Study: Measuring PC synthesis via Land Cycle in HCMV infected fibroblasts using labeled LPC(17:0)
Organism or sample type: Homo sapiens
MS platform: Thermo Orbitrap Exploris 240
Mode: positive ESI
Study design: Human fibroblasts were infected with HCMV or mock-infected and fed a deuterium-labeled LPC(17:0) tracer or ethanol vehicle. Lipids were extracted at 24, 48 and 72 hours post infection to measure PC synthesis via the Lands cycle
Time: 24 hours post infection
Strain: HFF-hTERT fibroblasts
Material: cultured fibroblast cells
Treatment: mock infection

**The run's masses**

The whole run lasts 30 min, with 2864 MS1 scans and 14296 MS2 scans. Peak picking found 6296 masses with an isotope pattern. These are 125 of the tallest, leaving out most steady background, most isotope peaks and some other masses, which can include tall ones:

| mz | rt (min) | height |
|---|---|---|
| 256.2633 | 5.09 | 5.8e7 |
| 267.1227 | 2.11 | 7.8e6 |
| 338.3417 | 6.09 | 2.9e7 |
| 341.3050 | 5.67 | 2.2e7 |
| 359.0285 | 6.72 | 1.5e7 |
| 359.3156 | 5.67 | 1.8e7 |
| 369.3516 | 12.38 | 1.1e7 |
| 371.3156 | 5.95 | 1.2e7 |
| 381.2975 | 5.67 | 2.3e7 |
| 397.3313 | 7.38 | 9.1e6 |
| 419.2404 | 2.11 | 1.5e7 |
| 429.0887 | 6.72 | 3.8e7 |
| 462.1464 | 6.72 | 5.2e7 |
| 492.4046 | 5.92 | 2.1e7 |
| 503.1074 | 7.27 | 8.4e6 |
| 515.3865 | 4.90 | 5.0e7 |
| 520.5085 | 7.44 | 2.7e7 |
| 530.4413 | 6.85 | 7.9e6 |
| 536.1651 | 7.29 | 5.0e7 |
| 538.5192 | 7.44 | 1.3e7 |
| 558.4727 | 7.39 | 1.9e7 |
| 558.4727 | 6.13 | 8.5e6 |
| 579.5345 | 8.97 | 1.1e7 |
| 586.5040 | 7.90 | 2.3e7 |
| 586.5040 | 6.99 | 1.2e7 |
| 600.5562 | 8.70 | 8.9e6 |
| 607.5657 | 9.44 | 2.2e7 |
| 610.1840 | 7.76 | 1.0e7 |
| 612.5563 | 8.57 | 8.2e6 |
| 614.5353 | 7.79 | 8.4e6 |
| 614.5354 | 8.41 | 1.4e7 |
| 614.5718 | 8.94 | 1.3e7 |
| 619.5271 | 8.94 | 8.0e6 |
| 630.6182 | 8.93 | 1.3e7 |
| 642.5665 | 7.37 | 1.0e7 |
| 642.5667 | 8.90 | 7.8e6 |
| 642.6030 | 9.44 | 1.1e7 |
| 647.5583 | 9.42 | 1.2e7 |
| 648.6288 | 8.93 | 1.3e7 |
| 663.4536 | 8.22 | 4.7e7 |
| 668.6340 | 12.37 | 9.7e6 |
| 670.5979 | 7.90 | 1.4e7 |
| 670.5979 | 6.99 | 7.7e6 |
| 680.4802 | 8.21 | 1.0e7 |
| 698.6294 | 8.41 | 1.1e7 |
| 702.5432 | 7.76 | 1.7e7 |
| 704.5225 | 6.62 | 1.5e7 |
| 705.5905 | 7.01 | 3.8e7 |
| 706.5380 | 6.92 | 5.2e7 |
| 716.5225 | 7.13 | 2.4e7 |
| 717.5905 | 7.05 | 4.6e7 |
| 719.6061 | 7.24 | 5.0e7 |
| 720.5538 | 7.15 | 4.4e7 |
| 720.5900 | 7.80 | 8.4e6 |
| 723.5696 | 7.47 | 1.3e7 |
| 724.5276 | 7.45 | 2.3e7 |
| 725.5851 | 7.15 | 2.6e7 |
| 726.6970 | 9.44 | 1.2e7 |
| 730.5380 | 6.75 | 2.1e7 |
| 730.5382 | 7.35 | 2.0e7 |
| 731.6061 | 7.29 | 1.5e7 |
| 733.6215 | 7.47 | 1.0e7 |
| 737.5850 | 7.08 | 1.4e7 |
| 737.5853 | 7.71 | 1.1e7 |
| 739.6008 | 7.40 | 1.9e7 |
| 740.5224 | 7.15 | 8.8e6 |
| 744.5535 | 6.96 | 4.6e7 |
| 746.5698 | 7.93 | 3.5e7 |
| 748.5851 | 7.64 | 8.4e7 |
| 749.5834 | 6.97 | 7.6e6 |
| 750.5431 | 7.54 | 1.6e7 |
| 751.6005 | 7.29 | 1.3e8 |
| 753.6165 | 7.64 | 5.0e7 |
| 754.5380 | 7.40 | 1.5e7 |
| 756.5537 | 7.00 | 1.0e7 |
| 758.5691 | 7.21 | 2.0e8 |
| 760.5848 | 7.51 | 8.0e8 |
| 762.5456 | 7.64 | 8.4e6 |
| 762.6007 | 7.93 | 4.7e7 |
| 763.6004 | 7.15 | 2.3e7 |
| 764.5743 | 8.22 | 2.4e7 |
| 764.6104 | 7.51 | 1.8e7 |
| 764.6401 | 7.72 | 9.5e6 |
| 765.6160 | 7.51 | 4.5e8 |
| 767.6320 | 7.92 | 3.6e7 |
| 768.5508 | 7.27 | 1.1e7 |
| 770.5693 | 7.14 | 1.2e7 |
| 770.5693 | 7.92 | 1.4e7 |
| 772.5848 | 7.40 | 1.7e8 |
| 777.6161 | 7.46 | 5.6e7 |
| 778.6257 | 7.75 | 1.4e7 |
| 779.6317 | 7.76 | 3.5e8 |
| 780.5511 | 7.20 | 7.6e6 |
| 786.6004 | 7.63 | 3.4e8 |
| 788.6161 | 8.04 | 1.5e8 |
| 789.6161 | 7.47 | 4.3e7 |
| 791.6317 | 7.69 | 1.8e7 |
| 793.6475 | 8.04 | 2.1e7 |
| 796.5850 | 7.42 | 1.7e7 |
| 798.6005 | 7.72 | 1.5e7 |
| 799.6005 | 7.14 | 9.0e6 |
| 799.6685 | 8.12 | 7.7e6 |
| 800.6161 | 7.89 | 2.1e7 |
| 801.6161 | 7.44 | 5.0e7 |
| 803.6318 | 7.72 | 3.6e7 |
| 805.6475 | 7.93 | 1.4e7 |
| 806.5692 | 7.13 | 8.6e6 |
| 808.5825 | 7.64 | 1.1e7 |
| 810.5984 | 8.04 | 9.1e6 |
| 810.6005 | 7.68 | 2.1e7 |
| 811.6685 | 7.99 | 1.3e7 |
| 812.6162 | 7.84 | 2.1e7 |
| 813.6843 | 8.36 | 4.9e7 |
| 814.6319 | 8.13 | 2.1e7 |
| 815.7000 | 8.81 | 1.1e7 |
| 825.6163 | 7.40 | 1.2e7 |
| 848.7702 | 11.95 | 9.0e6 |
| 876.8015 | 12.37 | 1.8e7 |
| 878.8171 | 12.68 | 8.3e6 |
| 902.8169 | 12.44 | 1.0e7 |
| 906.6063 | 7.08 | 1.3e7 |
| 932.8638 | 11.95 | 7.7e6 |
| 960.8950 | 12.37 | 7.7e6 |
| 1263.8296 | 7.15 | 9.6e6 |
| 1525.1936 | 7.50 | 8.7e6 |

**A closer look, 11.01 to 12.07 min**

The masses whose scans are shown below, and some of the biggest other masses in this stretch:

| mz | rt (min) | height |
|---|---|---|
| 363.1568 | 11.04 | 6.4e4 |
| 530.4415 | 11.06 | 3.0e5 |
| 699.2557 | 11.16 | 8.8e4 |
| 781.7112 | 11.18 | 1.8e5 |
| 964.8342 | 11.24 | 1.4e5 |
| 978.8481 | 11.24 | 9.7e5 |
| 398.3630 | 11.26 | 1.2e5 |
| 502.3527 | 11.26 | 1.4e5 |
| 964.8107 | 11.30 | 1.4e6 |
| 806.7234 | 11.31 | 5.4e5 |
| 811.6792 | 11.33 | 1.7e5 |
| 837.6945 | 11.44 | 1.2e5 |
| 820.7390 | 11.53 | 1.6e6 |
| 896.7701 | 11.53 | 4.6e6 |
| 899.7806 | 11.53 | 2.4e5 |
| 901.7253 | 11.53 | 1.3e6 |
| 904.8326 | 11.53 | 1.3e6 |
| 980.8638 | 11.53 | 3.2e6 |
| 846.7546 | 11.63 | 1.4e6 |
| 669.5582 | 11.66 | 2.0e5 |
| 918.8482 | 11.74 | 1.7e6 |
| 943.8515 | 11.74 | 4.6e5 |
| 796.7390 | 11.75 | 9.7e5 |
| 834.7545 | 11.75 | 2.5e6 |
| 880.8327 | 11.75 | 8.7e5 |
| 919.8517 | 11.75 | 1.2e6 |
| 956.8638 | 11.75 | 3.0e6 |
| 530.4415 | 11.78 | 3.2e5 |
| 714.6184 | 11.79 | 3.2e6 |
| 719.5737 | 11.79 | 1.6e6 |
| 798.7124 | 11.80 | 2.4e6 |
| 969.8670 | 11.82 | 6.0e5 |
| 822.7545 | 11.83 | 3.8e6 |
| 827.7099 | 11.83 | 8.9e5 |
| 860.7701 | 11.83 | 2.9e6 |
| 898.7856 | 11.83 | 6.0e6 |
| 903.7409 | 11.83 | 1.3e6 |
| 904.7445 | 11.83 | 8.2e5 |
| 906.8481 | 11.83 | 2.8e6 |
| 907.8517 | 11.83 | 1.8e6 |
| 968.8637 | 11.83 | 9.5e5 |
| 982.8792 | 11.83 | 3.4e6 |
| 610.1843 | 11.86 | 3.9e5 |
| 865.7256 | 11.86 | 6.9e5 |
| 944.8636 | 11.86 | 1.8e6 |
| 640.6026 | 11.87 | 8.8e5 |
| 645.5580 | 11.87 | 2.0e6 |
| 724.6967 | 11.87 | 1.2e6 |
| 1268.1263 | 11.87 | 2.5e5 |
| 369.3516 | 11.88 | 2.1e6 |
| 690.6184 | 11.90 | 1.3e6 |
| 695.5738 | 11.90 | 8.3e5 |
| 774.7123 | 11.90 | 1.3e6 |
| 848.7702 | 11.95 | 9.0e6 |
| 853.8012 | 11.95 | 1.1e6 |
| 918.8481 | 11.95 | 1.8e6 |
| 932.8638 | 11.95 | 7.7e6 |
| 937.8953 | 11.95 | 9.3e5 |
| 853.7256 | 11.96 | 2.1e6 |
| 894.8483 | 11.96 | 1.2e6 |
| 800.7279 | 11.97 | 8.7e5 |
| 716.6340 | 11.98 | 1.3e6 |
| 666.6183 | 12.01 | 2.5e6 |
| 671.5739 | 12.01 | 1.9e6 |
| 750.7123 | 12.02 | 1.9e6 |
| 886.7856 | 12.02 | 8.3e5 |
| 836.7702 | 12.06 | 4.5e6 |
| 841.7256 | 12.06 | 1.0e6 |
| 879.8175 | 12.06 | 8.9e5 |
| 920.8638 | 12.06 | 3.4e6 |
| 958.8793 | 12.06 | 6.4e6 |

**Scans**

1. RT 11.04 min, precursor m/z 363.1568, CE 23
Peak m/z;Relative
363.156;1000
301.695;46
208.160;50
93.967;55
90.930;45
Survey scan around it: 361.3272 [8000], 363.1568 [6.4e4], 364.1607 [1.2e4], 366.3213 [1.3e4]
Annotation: Tentative composition C21H24NaO4+. Another ion of the same compound would help confirm this.

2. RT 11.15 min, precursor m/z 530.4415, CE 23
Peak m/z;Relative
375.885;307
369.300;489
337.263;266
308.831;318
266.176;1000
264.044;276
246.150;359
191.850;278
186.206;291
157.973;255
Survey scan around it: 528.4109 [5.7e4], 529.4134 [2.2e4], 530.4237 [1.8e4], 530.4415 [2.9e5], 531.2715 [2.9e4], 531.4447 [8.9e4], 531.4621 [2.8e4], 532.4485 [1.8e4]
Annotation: Tentative composition C30H60NO6+.

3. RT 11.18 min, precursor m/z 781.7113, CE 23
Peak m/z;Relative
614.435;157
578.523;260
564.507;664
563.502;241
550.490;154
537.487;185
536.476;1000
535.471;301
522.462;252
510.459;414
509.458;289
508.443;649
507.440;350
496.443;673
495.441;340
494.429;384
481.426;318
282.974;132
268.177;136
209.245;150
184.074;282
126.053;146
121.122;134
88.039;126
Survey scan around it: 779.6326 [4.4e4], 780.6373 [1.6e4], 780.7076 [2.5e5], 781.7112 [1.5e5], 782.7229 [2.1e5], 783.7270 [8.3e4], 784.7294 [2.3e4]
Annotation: The ion is C48H94NO6+. The selected precursor is its M+1 isotope peak.

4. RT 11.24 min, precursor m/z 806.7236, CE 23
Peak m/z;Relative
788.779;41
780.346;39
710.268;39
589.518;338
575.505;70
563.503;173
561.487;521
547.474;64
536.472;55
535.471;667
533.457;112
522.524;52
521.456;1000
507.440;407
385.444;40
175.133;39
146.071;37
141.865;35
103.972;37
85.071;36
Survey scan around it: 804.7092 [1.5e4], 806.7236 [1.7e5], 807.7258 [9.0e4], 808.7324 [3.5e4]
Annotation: Lipid: TG 47:2 (C50H92O6, [M+NH4]+).
Annotated peaks:
  m/z 507.440 C32H59O4+
  m/z 521.456 C33H61O4+
  m/z 522.524 C34H68NO2+
  m/z 533.457 C34H61O4+
  m/z 535.471 C34H63O4+
  m/z 561.487 C36H65O4+
  m/z 563.503 C36H67O4+
  m/z 589.518 C38H69O4+

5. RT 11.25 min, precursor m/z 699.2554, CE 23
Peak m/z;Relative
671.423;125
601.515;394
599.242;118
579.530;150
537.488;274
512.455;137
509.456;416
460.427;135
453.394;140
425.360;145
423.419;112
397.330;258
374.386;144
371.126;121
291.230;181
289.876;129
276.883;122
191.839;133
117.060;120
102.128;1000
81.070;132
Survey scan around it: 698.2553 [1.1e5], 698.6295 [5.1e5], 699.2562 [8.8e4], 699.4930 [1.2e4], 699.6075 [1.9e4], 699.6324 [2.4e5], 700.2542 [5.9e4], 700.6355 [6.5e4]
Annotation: No confident match or formula. The spectrum may be mixed.

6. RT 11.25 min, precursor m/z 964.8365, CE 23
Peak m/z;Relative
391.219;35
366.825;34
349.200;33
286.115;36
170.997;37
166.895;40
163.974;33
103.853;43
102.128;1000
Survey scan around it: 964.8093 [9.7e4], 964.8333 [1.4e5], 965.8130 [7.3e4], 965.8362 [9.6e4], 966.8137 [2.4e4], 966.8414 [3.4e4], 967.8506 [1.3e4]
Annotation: Tentative composition C62H110NO6+. This scan alone may not settle the call.
Annotated peaks:
  m/z 102.128 C6H16N+

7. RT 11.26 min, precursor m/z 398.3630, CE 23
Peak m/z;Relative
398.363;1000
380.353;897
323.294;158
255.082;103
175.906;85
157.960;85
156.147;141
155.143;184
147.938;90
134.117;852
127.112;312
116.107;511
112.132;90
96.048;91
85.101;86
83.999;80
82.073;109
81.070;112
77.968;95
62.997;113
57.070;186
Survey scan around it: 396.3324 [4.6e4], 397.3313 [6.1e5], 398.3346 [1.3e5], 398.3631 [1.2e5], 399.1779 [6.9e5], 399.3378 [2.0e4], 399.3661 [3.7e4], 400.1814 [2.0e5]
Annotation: Tentatively the lipid FA 18:1 amide of diisopropanolamine (C24H47NO3, [M+H]+). The spectrum may be mixed.
Annotated peaks:
  m/z 57.070 C4H9+
  m/z 81.070 C6H9+
  m/z 85.101 C6H13+
  m/z 116.107 C6H14NO+
  m/z 127.112 C8H15O+
  m/z 134.117 C6H16NO2+
  m/z 155.143 C10H19O+
  m/z 323.294 C21H39O2+ loss of C3H9NO
  m/z 380.353 C24H46NO2+ loss of H2O
  m/z 398.363 precursor

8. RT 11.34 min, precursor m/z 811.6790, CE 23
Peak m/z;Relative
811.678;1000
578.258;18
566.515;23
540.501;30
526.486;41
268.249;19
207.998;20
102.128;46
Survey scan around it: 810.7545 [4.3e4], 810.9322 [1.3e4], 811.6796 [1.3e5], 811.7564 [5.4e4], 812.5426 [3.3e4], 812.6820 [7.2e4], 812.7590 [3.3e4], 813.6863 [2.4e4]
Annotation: Comes out with scan 4, and together they fit one molecule, C50H92O6, as [M+NH4]+ there and [M+Na]+ here. So this ion is probably C50H92NaO6+.

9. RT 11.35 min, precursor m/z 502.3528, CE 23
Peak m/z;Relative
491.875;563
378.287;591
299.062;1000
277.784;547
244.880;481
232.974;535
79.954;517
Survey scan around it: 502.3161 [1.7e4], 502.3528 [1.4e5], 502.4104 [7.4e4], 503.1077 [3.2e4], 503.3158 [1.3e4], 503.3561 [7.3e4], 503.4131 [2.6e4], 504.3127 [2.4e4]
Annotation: Likely siloxane background ion. This scan alone may not settle the call.

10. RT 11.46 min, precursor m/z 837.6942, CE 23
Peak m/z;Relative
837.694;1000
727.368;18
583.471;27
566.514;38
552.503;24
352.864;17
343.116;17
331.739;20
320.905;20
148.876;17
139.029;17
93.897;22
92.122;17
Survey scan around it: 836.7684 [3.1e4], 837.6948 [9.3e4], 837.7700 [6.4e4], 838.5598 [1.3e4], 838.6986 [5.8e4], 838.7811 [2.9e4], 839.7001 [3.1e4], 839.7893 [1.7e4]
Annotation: Tentative composition C52H94NaO6+. Another ion of the same compound would help confirm this.

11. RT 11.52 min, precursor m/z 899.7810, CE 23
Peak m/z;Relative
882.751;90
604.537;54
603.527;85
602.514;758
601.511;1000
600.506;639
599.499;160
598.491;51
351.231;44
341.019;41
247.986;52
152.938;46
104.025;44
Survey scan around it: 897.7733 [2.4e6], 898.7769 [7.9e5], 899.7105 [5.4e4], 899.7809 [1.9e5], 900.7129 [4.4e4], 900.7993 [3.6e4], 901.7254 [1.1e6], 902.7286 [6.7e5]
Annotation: The ion is C56H103N2O6+. Another ion of the same compound would help confirm this.
Annotated peaks:
  m/z 351.231 C24H31O2+
  m/z 599.499 C34H67N2O6+
  m/z 602.514 C38H68NO4+

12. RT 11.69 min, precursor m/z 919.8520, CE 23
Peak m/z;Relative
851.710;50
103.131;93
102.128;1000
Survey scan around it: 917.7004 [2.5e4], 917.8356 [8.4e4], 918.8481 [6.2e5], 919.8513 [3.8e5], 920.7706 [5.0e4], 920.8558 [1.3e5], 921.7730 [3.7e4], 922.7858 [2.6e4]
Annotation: The ion is C58H112NO6+. The selected precursor is its M+1 isotope peak.

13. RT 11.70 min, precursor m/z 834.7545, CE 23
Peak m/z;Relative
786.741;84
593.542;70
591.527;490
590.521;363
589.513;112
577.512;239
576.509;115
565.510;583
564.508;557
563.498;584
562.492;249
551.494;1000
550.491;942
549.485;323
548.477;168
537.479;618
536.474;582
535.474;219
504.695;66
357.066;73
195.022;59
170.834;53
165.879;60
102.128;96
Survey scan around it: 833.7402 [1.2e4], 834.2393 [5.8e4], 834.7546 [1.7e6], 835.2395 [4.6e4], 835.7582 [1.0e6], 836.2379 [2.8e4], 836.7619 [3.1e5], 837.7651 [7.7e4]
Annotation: Tentative composition C52H100NO6+.

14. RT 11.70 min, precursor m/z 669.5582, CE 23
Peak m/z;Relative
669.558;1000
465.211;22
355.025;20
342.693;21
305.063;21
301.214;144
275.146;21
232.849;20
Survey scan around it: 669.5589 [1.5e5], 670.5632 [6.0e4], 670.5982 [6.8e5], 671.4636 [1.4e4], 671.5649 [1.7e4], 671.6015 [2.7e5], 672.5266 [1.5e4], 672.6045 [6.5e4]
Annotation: Tentatively the lipid CE 18:3 (C45H74O2, [M+Na]+). This scan alone may not settle the call.
Annotated peaks:
  m/z 301.214 C18H30NaO2+
  m/z 669.558 precursor

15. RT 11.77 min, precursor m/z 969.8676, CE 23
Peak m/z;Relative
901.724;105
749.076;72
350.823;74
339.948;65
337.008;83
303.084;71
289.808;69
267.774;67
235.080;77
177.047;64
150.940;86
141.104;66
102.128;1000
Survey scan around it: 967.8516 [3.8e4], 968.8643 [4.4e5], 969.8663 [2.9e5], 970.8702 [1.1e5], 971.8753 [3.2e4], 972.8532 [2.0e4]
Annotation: Tentative composition C62H114NO6+. The selected precursor is its M+1 isotope peak.

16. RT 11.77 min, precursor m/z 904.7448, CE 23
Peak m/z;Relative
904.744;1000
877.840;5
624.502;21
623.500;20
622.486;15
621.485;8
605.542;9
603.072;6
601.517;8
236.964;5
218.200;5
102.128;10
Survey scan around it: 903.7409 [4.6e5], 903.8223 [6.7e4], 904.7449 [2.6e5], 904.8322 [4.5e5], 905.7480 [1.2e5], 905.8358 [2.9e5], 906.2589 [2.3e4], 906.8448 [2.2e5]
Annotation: The ion is C57H100NaO6+. The selected precursor is its M+1 isotope peak. The spectrum may be mixed.

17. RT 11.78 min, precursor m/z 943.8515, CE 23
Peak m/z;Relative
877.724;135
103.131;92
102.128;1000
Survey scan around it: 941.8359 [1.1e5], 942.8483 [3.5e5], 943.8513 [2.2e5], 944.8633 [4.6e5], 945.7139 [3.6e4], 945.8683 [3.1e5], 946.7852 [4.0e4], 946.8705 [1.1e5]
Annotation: Tentative composition C60H112NO6+. The selected precursor is its M+1 isotope peak.

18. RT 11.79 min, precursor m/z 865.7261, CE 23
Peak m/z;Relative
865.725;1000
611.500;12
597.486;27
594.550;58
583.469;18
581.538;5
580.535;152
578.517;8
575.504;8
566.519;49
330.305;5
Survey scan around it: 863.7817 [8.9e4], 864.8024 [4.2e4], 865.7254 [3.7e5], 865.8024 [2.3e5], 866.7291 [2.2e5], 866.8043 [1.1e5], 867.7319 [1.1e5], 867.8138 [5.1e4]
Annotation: The ion is C54H98NaO6+. Another ion of the same compound would help confirm this.

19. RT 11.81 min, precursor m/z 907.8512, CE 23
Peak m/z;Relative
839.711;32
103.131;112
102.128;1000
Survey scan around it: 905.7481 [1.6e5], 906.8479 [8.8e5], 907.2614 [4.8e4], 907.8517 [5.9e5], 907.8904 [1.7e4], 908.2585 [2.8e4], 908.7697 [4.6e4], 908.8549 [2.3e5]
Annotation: Tentative composition C57H112NO6+. The selected precursor is its M+1 isotope peak.

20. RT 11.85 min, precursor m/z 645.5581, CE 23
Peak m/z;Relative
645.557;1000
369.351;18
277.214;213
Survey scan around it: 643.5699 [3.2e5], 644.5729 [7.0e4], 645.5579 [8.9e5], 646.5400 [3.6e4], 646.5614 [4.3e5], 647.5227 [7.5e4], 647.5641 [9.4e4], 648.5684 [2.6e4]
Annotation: Tentatively the lipid CE 16:1 (C43H74O2, [M+Na]+).
Annotated peaks:
  m/z 277.214 C16H30NaO2+
  m/z 369.351 C27H45+
  m/z 645.557 precursor

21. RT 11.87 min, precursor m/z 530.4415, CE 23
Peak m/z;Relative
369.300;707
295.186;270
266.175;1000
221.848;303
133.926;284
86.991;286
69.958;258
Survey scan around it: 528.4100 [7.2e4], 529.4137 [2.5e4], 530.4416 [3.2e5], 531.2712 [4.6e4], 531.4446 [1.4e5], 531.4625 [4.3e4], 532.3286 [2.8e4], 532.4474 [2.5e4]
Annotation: Tentative composition C30H60NO6+.
Annotated peaks:
  m/z 266.175 C15H24NO3+
  m/z 369.300 C22H41O4+ loss of C8H19NO2

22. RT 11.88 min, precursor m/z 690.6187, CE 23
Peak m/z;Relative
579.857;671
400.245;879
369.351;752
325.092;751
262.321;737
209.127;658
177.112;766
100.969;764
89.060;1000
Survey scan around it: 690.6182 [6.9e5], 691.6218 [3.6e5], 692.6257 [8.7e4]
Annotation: Lipid: CE 20:4 (C47H76O2, [M+NH4]+).
Annotated peaks:
  m/z 369.351 C27H45+

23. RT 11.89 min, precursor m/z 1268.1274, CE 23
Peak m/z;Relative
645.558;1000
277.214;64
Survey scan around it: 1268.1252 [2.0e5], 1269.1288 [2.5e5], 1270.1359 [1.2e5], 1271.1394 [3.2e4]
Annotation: Elutes with scan 20, and the two masses fit one molecule, C43H74O2, as [M+Na]+ there and [2M+Na]+ here. That would make the ion C86H148NaO4+.

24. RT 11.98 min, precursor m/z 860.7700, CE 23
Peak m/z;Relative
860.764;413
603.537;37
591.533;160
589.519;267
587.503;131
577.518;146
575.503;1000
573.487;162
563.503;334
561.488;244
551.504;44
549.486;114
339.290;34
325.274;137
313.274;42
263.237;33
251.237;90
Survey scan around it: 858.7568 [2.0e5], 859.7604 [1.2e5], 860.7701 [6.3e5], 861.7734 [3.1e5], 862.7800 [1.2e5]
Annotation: triacylglycerol; TG 51:3; C54H98O6; [M+NH4]+.
Annotated peaks:
  m/z 251.237 C17H31O+
  m/z 313.274 C19H37O3+
  m/z 325.274 C20H37O3+
  m/z 549.486 C35H65O4+
  m/z 551.504 C35H67O4+
  m/z 561.488 C36H65O4+
  m/z 563.503 C36H67O4+
  m/z 573.487 C37H65O4+
  m/z 575.503 C37H67O4+
  m/z 577.518 C37H69O4+
  m/z 587.503 C38H67O4+
  m/z 589.519 C38H69O4+
  m/z 591.533 C38H71O4+
  m/z 860.764 precursor

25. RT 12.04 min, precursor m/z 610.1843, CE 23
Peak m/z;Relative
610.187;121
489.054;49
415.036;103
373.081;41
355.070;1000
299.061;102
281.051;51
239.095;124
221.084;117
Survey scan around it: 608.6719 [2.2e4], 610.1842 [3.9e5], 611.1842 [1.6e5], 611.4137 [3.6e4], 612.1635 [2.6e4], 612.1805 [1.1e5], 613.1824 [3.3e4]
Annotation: Likely siloxane background ion.

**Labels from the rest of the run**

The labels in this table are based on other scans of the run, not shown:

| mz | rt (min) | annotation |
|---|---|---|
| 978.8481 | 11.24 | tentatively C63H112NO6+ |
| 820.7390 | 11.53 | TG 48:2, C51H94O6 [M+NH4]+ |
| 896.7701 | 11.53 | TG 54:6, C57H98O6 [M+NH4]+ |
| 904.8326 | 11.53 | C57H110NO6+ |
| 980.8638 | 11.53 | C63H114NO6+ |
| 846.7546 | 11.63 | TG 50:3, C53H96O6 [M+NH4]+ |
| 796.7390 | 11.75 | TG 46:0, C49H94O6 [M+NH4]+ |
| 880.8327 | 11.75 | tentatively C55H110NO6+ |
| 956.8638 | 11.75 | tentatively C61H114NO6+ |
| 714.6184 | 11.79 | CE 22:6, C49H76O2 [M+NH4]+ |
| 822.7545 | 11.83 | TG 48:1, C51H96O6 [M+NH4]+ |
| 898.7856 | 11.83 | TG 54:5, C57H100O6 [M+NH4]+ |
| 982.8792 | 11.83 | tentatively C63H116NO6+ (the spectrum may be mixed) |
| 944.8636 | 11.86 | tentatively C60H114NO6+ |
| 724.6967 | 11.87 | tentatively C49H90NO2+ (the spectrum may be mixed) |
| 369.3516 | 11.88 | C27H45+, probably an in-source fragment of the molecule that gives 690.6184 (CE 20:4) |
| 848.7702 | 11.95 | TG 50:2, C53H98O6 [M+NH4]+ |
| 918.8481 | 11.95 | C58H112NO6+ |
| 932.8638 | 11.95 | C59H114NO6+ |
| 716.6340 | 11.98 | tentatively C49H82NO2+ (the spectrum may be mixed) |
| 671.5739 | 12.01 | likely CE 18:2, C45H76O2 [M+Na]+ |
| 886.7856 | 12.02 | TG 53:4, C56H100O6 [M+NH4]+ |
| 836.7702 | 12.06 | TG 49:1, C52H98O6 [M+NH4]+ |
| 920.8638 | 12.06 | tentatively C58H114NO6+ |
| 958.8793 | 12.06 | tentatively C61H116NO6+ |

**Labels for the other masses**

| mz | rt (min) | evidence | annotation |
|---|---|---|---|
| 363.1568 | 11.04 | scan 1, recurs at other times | tentatively C21H24NaO4+ (perhaps background, or a peak's tail) |
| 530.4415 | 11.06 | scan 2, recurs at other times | tentatively C30H60NO6+ (perhaps background, or a peak's tail) |
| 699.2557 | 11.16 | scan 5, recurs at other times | no label (perhaps background, or a peak's tail) |
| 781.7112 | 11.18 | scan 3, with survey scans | probably an isotope peak of 780.7076 |
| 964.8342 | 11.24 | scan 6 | tentatively C62H110NO6+ |
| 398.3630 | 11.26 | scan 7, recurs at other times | tentatively FA 18:1 amide of diisopropanolamine, C24H47NO3 [M+H]+ (the spectrum may be mixed), usually a lab contaminant (perhaps background, or a peak's tail) |
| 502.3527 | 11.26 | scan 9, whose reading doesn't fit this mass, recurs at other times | no label (perhaps background, or a peak's tail) |
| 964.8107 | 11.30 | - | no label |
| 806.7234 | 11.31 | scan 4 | TG 47:2, C50H92O6 [M+NH4]+ |
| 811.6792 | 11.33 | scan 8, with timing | probably [M+Na]+ of the molecule that gives 806.7234 (TG 47:2) |
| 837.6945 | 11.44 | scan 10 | tentatively C52H94NaO6+ |
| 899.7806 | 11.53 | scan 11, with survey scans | probably an isotope peak of 896.7701, and not the ion that its scan alone suggests |
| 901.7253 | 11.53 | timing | probably [M+Na]+ of the molecule that gives 896.7701 (TG 54:6) |
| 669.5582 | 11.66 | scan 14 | tentatively CE 18:3, C45H74O2 [M+Na]+ |
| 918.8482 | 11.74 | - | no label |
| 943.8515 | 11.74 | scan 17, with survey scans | probably an isotope peak of 942.8481 |
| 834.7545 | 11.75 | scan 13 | tentatively C52H100NO6+ |
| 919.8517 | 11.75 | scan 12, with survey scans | probably an isotope peak of 918.8482 |
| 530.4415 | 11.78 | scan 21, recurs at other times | tentatively C30H60NO6+ (perhaps background, or a peak's tail) |
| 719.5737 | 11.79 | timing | probably [M+Na]+ of the molecule that gives 714.6184 (CE 22:6) |
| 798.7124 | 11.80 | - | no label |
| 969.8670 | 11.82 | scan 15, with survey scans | probably an isotope peak of 968.8637 |
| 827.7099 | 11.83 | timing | probably [M+Na]+ of the molecule that gives 822.7545 (TG 48:1) |
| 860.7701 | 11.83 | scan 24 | TG 51:3, C54H98O6 [M+NH4]+ |
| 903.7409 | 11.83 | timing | probably [M+Na]+ of the molecule that gives 898.7856 (TG 54:5) |
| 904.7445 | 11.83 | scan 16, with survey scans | probably an isotope peak of 903.7409 |
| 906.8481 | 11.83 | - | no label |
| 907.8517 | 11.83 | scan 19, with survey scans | probably an isotope peak of 906.8481 |
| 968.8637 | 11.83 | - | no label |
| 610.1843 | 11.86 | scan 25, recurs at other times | probably a siloxane background ion (perhaps background, or a peak's tail) |
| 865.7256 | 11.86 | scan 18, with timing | probably [M+Na]+ of the molecule that gives 860.7701 (TG 51:3) |
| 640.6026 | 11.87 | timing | probably [M+NH4]+ of the molecule that gives 645.5580 (tentatively CE 16:1) |
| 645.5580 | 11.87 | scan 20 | tentatively CE 16:1, C43H74O2 [M+Na]+ |
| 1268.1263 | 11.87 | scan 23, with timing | probably [2M+Na]+ of the molecule that gives 645.5580 (tentatively CE 16:1) |
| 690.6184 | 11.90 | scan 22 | CE 20:4, C47H76O2 [M+NH4]+ |
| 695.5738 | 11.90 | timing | probably [M+Na]+ of the molecule that gives 690.6184 (CE 20:4) |
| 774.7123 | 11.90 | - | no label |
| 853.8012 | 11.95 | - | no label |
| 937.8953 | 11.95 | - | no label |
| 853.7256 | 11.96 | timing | probably [M+Na]+ of the molecule that gives 848.7702 (TG 50:2) |
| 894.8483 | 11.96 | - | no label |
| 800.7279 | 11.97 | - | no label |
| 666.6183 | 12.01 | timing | probably [M+NH4]+ of the molecule that gives 671.5739 (likely CE 18:2) |
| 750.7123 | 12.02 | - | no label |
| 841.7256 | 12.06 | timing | probably [M+Na]+ of the molecule that gives 836.7702 (TG 49:1) |
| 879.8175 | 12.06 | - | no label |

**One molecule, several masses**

- At 11.31 min, 2 masses probably come from one molecule, TG 47:2 (C50H92O6): 806.7234 [M+NH4]+ and 811.6792 [M+Na]+.
- At 11.53 min, 2 masses probably come from one molecule, TG 54:6 (C57H98O6): 896.7701 [M+NH4]+ and 901.7253 [M+Na]+.
- At 11.79 min, 2 masses probably come from one molecule, CE 22:6 (C49H76O2): 714.6184 [M+NH4]+ and 719.5737 [M+Na]+.
- At 11.83 min, 2 masses probably come from one molecule, TG 51:3 (C54H98O6): 860.7701 [M+NH4]+ and 865.7256 [M+Na]+.
- At 11.83 min, 2 masses probably come from one molecule, TG 54:5 (C57H100O6): 898.7856 [M+NH4]+ and 903.7409 [M+Na]+.
- At 11.83 min, 2 masses probably come from one molecule, TG 48:1 (C51H96O6): 822.7545 [M+NH4]+ and 827.7099 [M+Na]+.
- At 11.87 min, 3 masses probably come from one molecule, tentatively CE 16:1 (C43H74O2): 645.5580 [M+Na]+, 640.6026 [M+NH4]+ and 1268.1263 [2M+Na]+.
- At 11.90 min, 3 masses probably come from one molecule, CE 20:4 (C47H76O2): 690.6184 [M+NH4]+, 695.5738 [M+Na]+ and 369.3516 fragment.
- At 11.95 min, 2 masses probably come from one molecule, TG 50:2 (C53H98O6): 848.7702 [M+NH4]+ and 853.7256 [M+Na]+.
- At 12.01 min, 2 masses probably come from one molecule, likely CE 18:2 (C45H76O2): 671.5739 [M+Na]+ and 666.6183 [M+NH4]+.
- At 12.06 min, 2 masses probably come from one molecule, TG 49:1 (C52H98O6): 836.7702 [M+NH4]+ and 841.7256 [M+Na]+.